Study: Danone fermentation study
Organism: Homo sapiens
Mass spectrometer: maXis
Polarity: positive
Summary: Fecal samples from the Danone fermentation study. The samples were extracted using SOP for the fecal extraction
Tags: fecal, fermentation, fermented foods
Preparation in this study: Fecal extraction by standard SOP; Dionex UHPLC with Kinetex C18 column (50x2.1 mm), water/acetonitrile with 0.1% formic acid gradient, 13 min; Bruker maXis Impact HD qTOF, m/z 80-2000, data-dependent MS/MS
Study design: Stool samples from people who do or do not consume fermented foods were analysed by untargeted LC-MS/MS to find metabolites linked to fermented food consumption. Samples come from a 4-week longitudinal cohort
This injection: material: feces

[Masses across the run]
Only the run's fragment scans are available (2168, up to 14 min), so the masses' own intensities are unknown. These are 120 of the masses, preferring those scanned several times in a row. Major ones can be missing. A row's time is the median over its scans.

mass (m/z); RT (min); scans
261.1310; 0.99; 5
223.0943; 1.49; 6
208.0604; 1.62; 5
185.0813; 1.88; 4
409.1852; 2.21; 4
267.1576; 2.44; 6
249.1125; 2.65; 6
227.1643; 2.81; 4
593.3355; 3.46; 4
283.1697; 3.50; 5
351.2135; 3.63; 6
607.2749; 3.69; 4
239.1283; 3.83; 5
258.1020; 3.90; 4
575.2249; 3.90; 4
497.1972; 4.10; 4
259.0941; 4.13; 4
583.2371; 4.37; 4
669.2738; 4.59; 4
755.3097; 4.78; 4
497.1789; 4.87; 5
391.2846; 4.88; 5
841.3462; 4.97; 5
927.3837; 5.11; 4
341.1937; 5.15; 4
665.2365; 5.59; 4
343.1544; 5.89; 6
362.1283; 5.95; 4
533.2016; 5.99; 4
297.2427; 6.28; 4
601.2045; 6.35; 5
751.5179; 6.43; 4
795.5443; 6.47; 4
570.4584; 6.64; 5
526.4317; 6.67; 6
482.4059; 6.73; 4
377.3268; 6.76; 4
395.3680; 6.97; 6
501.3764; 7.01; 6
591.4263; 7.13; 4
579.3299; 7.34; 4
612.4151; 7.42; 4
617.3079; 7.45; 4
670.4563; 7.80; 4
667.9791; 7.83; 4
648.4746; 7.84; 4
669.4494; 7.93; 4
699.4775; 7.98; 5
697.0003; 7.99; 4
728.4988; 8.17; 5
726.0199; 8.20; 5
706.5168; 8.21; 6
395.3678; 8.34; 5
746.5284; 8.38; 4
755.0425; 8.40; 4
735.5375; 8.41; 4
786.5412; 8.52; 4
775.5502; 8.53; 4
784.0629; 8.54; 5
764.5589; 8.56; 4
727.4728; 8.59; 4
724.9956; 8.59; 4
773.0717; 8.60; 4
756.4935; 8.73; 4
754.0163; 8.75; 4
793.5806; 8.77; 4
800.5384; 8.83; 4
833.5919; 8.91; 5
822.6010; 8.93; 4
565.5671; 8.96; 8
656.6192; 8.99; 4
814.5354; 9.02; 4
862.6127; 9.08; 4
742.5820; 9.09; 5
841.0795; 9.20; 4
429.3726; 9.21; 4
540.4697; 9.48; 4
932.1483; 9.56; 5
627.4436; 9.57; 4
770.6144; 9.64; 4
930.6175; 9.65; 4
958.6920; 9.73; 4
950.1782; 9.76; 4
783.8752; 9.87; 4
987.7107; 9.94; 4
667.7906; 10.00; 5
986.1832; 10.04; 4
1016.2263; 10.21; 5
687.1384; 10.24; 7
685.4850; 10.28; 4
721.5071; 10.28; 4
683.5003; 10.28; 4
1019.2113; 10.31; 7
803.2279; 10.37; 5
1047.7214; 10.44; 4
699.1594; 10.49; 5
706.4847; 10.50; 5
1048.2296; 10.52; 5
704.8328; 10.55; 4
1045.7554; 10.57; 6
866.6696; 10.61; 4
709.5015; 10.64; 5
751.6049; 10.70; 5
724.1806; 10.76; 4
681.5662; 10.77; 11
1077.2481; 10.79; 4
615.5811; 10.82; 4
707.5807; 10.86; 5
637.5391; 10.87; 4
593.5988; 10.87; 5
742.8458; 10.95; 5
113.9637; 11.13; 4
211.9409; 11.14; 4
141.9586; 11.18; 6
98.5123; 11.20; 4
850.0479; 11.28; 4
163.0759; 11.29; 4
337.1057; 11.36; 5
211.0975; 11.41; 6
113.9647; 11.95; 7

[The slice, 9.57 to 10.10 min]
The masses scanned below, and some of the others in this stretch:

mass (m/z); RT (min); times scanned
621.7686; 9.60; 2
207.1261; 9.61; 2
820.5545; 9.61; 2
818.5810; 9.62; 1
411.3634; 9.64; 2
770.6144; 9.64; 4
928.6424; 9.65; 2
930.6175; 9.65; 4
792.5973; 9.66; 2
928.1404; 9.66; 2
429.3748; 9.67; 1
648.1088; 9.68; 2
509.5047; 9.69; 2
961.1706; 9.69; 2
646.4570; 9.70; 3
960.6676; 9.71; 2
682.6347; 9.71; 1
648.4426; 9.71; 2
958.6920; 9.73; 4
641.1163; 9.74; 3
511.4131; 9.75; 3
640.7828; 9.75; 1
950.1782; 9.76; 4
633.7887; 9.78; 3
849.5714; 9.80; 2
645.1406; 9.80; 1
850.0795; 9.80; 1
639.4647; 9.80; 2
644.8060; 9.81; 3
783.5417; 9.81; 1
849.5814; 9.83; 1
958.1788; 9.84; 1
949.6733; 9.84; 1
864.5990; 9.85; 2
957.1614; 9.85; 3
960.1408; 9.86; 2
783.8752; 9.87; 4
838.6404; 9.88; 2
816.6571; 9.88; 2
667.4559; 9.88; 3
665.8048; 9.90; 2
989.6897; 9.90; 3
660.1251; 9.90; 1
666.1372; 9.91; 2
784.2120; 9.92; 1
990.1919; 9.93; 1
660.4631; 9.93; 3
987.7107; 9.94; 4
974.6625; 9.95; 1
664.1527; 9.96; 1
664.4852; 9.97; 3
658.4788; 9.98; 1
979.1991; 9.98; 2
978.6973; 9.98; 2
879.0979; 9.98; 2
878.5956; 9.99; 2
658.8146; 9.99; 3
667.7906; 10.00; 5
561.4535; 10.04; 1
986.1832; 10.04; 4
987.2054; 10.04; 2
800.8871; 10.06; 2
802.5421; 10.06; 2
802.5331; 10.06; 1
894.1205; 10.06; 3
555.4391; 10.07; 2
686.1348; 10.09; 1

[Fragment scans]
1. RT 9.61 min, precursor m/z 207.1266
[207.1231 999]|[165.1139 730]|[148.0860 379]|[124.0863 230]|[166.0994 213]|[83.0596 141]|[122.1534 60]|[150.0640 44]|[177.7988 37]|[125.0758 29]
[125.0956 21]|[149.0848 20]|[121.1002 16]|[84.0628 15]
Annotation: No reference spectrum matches. Formula: undetermined.

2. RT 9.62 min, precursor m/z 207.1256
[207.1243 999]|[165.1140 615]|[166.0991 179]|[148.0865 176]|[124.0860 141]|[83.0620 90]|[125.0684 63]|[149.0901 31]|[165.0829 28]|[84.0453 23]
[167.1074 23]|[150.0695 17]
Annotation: Likely formula C10H14N4O ([M+H]+, ion C10H15N4O+). Estimated probability 0.81.
Fragment ions: 124.0860 = C6H10N3+ (loss of C4H5NO); 148.0865 = C8H10N3+ (loss of C2H5NO); 165.1140 = C8H13N4+ (loss of C2H2O); 207.1243 = C10H15N4O+ precursor

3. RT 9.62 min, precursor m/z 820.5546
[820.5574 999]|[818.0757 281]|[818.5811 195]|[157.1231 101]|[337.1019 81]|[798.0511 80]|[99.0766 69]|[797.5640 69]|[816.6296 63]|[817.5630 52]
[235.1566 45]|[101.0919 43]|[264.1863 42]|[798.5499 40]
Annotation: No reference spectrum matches. Formula: undetermined. By mass alone: 157.1231 C9H17O2+.

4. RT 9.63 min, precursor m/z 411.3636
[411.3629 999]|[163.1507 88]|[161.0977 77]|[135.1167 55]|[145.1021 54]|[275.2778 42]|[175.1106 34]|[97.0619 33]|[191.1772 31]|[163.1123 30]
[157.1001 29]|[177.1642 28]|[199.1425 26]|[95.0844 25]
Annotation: Composition C29H47O+; not identified further. This scan alone may not settle the call.

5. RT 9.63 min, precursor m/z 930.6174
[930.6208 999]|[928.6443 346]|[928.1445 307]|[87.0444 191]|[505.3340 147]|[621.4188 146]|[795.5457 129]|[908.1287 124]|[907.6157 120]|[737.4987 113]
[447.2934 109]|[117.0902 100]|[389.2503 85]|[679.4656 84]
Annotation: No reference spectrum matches. Formula: undetermined. By mass alone: 87.0444 C4H7O2+.

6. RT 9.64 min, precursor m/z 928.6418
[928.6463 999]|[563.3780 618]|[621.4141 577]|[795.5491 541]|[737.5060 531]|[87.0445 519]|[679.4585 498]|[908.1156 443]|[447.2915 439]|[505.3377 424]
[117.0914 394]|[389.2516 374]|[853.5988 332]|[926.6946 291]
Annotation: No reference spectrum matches. Formula: undetermined. By mass alone: 117.0914 C6H13O2+, 87.0445 C4H7O2+.

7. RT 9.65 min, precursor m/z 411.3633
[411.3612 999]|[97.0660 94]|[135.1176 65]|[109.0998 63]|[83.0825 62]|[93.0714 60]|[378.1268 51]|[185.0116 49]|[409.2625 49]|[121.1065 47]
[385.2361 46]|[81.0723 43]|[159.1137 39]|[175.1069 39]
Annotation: Ion formula probably C29H47O+. This scan alone may not settle the call.

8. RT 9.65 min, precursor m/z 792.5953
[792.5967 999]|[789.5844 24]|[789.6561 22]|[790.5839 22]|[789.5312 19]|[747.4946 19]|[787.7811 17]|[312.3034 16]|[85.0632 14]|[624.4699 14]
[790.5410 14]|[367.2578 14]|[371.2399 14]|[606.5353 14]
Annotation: Composition C44H83NNaO9+; not identified further. This ion alone may not settle the call.

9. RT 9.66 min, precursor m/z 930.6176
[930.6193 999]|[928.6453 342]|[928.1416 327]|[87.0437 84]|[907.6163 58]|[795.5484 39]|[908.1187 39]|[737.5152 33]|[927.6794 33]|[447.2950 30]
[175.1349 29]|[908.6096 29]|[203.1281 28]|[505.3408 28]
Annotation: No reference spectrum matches. Formula: undetermined. By mass alone: 87.0437 C4H7O2+.

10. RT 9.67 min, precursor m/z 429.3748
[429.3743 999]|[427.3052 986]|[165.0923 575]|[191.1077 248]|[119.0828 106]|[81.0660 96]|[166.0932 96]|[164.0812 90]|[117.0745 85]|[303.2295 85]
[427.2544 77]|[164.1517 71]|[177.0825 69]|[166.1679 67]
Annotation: Composition C29H49O2+; not identified further. This scan alone may not settle the call.

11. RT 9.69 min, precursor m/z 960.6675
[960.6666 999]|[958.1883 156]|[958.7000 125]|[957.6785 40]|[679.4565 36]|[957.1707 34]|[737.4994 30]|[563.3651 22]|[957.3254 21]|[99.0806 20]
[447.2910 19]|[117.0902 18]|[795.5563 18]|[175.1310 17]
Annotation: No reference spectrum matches. Formula: undetermined. By mass alone: 99.0806 C6H11O+.

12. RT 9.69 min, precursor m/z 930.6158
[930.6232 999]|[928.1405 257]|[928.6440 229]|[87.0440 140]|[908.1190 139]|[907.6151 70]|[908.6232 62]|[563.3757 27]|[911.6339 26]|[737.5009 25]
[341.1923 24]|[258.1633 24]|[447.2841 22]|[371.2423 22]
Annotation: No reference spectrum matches. Formula: undetermined. By mass alone: 87.0440 C4H7O2+.

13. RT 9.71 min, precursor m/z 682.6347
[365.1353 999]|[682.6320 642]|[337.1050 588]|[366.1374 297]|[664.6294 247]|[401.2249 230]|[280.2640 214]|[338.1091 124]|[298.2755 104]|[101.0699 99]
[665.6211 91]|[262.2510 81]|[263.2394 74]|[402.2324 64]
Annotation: Composition C42H84NO5+; not identified further. This scan alone may not settle the call.

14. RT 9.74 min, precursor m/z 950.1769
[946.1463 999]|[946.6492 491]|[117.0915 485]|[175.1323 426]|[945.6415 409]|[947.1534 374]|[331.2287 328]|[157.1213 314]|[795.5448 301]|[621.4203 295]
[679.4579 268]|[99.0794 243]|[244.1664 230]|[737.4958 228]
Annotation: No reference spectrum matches. Formula: undetermined. By mass alone: 117.0915 C6H13O2+.

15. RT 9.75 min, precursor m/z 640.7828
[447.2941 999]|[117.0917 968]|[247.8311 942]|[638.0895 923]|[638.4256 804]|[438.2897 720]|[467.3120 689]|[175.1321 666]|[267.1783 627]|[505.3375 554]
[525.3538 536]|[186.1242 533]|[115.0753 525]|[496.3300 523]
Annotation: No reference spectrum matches. Formula: undetermined. By mass alone: 117.0917 C6H13O2+.

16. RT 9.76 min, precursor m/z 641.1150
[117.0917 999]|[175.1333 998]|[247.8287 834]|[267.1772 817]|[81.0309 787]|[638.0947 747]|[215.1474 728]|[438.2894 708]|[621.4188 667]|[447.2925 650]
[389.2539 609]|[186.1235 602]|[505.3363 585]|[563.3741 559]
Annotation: Ion formula probably C30H25O16+. This scan alone may not settle the call. Some main peaks are unassigned, so the spectrum may be mixed.

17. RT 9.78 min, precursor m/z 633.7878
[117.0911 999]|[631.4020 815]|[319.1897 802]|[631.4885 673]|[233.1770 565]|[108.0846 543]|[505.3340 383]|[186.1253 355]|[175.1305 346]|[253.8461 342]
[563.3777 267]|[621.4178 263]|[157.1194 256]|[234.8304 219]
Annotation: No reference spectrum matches. Formula: undetermined.

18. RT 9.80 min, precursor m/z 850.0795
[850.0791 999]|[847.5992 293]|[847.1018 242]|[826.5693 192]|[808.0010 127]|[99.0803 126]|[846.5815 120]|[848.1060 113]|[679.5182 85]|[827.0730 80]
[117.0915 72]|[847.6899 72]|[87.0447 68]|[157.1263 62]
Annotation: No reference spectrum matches. Formula: undetermined. By mass alone: 117.0915 C6H13O2+, 87.0447 C4H7O2+.

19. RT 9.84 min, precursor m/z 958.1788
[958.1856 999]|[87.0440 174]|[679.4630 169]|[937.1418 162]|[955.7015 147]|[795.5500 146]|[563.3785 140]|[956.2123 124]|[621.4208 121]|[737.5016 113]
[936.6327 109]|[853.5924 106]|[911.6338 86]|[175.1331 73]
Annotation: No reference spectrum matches. Formula: undetermined. By mass alone: 87.0440 C4H7O2+.

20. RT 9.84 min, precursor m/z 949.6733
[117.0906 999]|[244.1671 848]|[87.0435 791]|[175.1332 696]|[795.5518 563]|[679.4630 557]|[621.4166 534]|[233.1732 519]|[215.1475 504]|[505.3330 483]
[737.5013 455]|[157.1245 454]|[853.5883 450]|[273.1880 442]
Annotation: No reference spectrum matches. Formula: undetermined. By mass alone: 87.0435 C4H7O2+.

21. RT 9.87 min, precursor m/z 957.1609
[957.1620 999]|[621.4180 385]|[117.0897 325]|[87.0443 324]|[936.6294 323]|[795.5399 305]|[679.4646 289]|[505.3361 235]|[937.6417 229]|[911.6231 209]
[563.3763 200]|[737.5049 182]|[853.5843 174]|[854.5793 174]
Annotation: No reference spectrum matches. Formula: undetermined. By mass alone: 87.0443 C4H7O2+.

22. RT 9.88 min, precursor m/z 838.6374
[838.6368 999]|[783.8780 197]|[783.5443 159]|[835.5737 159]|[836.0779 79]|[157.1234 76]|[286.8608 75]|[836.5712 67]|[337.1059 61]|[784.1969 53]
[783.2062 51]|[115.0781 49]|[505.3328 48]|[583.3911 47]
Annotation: Composition C46H89NNaO10+; not identified further. This ion alone may not settle the call.

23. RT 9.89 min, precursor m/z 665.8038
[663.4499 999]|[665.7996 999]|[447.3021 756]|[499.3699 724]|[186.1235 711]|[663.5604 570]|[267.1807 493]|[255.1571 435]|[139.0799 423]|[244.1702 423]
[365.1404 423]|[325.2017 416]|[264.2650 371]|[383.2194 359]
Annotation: Likely inorganic or metal-containing ion. This scan alone may not settle the call. Estimated probability 0.78.

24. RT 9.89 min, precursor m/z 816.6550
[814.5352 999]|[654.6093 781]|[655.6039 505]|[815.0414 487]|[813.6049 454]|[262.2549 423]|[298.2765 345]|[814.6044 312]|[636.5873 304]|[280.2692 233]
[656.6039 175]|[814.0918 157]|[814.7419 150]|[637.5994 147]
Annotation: Ion formula probably C46H90NO10+. This scan alone may not settle the call.

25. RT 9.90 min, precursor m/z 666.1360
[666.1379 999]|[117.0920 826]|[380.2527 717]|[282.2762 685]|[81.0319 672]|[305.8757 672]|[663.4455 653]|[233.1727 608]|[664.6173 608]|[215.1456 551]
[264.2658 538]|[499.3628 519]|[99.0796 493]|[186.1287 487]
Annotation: Ion formula probably C21H30N7O14P2+. This scan alone may not settle the call.

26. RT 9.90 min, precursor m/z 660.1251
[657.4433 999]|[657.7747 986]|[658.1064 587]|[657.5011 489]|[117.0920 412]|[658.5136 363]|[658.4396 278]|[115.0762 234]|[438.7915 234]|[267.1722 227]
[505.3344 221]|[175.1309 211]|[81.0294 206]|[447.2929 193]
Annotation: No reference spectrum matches. Formula: undetermined. By mass alone: 117.0920 C6H13O2+, 115.0762 C6H11O2+.

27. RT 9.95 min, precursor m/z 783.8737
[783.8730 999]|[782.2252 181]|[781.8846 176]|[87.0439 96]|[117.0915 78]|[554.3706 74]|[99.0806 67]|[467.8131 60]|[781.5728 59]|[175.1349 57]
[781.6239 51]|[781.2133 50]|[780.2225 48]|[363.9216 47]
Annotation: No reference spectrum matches. Formula: undetermined. By mass alone: 117.0915 C6H13O2+, 99.0806 C6H11O+, 87.0439 C4H7O2+.

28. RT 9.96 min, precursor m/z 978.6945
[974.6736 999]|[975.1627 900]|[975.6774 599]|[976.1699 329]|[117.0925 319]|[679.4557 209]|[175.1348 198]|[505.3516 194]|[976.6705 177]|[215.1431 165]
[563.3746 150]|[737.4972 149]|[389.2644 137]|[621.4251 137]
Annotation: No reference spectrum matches. Formula: undetermined.

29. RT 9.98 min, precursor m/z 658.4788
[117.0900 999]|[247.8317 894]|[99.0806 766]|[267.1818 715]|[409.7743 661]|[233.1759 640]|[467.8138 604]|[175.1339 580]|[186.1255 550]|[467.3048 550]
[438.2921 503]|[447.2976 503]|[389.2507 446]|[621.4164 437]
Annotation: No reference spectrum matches. Formula: undetermined. By mass alone: 99.0806 C6H11O+.

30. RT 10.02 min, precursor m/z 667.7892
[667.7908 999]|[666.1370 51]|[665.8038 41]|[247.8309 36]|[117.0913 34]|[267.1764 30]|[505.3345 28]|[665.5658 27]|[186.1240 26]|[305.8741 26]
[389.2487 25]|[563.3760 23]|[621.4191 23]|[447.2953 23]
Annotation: Likely inorganic or metal-containing ion. This scan alone may not settle the call. Estimated probability 0.78.

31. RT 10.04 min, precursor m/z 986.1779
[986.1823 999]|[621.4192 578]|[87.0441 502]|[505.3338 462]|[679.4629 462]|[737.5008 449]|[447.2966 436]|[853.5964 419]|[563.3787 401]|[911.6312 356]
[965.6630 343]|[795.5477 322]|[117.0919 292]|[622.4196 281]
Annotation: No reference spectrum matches. Formula: undetermined. By mass alone: 117.0919 C6H13O2+, 87.0441 C4H7O2+.

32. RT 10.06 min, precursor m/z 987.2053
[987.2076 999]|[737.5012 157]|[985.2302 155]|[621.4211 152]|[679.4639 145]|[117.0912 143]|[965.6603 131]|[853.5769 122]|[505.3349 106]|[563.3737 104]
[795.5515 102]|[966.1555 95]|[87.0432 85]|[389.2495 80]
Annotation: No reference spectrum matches. Formula: undetermined. By mass alone: 117.0912 C6H13O2+, 87.0432 C4H7O2+.

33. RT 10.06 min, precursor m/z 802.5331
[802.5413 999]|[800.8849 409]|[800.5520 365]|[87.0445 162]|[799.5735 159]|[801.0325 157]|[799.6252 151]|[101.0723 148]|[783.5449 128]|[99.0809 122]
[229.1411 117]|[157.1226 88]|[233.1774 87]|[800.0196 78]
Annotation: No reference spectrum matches. Formula: undetermined. By mass alone: 157.1226 C9H17O2+, 99.0809 C6H11O+, 87.0445 C4H7O2+.

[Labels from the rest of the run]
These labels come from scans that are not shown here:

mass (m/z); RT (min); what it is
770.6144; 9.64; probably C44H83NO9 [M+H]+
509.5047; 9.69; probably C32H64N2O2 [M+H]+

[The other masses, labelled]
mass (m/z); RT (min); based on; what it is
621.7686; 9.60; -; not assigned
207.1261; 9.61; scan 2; probably C10H14N4O [M+H]+
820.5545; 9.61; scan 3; not assigned
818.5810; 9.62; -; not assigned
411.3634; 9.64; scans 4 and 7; probably C29H47O+
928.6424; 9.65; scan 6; not assigned
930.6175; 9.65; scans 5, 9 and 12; not assigned
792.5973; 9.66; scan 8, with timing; probably [M+Na]+ of the molecule that gives 770.6144 (C44H83NO9)
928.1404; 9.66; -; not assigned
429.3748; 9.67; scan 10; probably C29H49O2+
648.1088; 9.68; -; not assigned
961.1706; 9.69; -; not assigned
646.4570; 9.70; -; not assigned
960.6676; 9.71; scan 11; not assigned
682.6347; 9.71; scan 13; probably C42H84NO5+
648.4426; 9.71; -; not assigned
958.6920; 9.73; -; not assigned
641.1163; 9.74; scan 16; tentatively C30H25O16+ (the spectrum may be mixed)
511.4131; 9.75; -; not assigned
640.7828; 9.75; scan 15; not assigned
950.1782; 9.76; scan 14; not assigned
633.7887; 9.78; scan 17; not assigned
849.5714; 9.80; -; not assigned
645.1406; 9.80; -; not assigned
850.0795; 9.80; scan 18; not assigned
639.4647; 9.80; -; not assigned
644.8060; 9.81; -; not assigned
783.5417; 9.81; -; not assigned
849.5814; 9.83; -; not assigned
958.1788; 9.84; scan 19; not assigned
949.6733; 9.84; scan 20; not assigned
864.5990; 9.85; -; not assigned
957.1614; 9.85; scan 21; not assigned
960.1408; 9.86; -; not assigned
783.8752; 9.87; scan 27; not assigned
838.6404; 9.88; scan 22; probably C46H89NNaO10+
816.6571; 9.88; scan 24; tentatively C46H90NO10+
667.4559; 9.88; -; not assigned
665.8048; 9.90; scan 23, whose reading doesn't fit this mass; not assigned
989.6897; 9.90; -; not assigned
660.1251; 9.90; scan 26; not assigned
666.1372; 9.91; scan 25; tentatively C21H30N7O14P2+
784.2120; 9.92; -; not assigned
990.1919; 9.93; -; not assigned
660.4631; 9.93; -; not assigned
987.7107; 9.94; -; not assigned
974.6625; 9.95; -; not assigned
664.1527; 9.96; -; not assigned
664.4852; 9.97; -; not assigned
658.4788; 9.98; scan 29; not assigned
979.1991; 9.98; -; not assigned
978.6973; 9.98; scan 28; not assigned
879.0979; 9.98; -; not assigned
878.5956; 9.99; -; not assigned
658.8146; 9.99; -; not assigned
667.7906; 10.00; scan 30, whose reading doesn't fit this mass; not assigned
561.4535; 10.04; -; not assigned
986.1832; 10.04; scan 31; not assigned
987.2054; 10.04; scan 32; not assigned
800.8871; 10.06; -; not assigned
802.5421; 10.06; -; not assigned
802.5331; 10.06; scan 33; not assigned
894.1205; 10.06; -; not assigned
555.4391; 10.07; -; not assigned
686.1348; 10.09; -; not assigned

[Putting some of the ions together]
- At 9.64 min, 2 masses probably come from one molecule, C44H83NO9: 770.6144 [M+H]+ and 792.5973 [M+Na]+.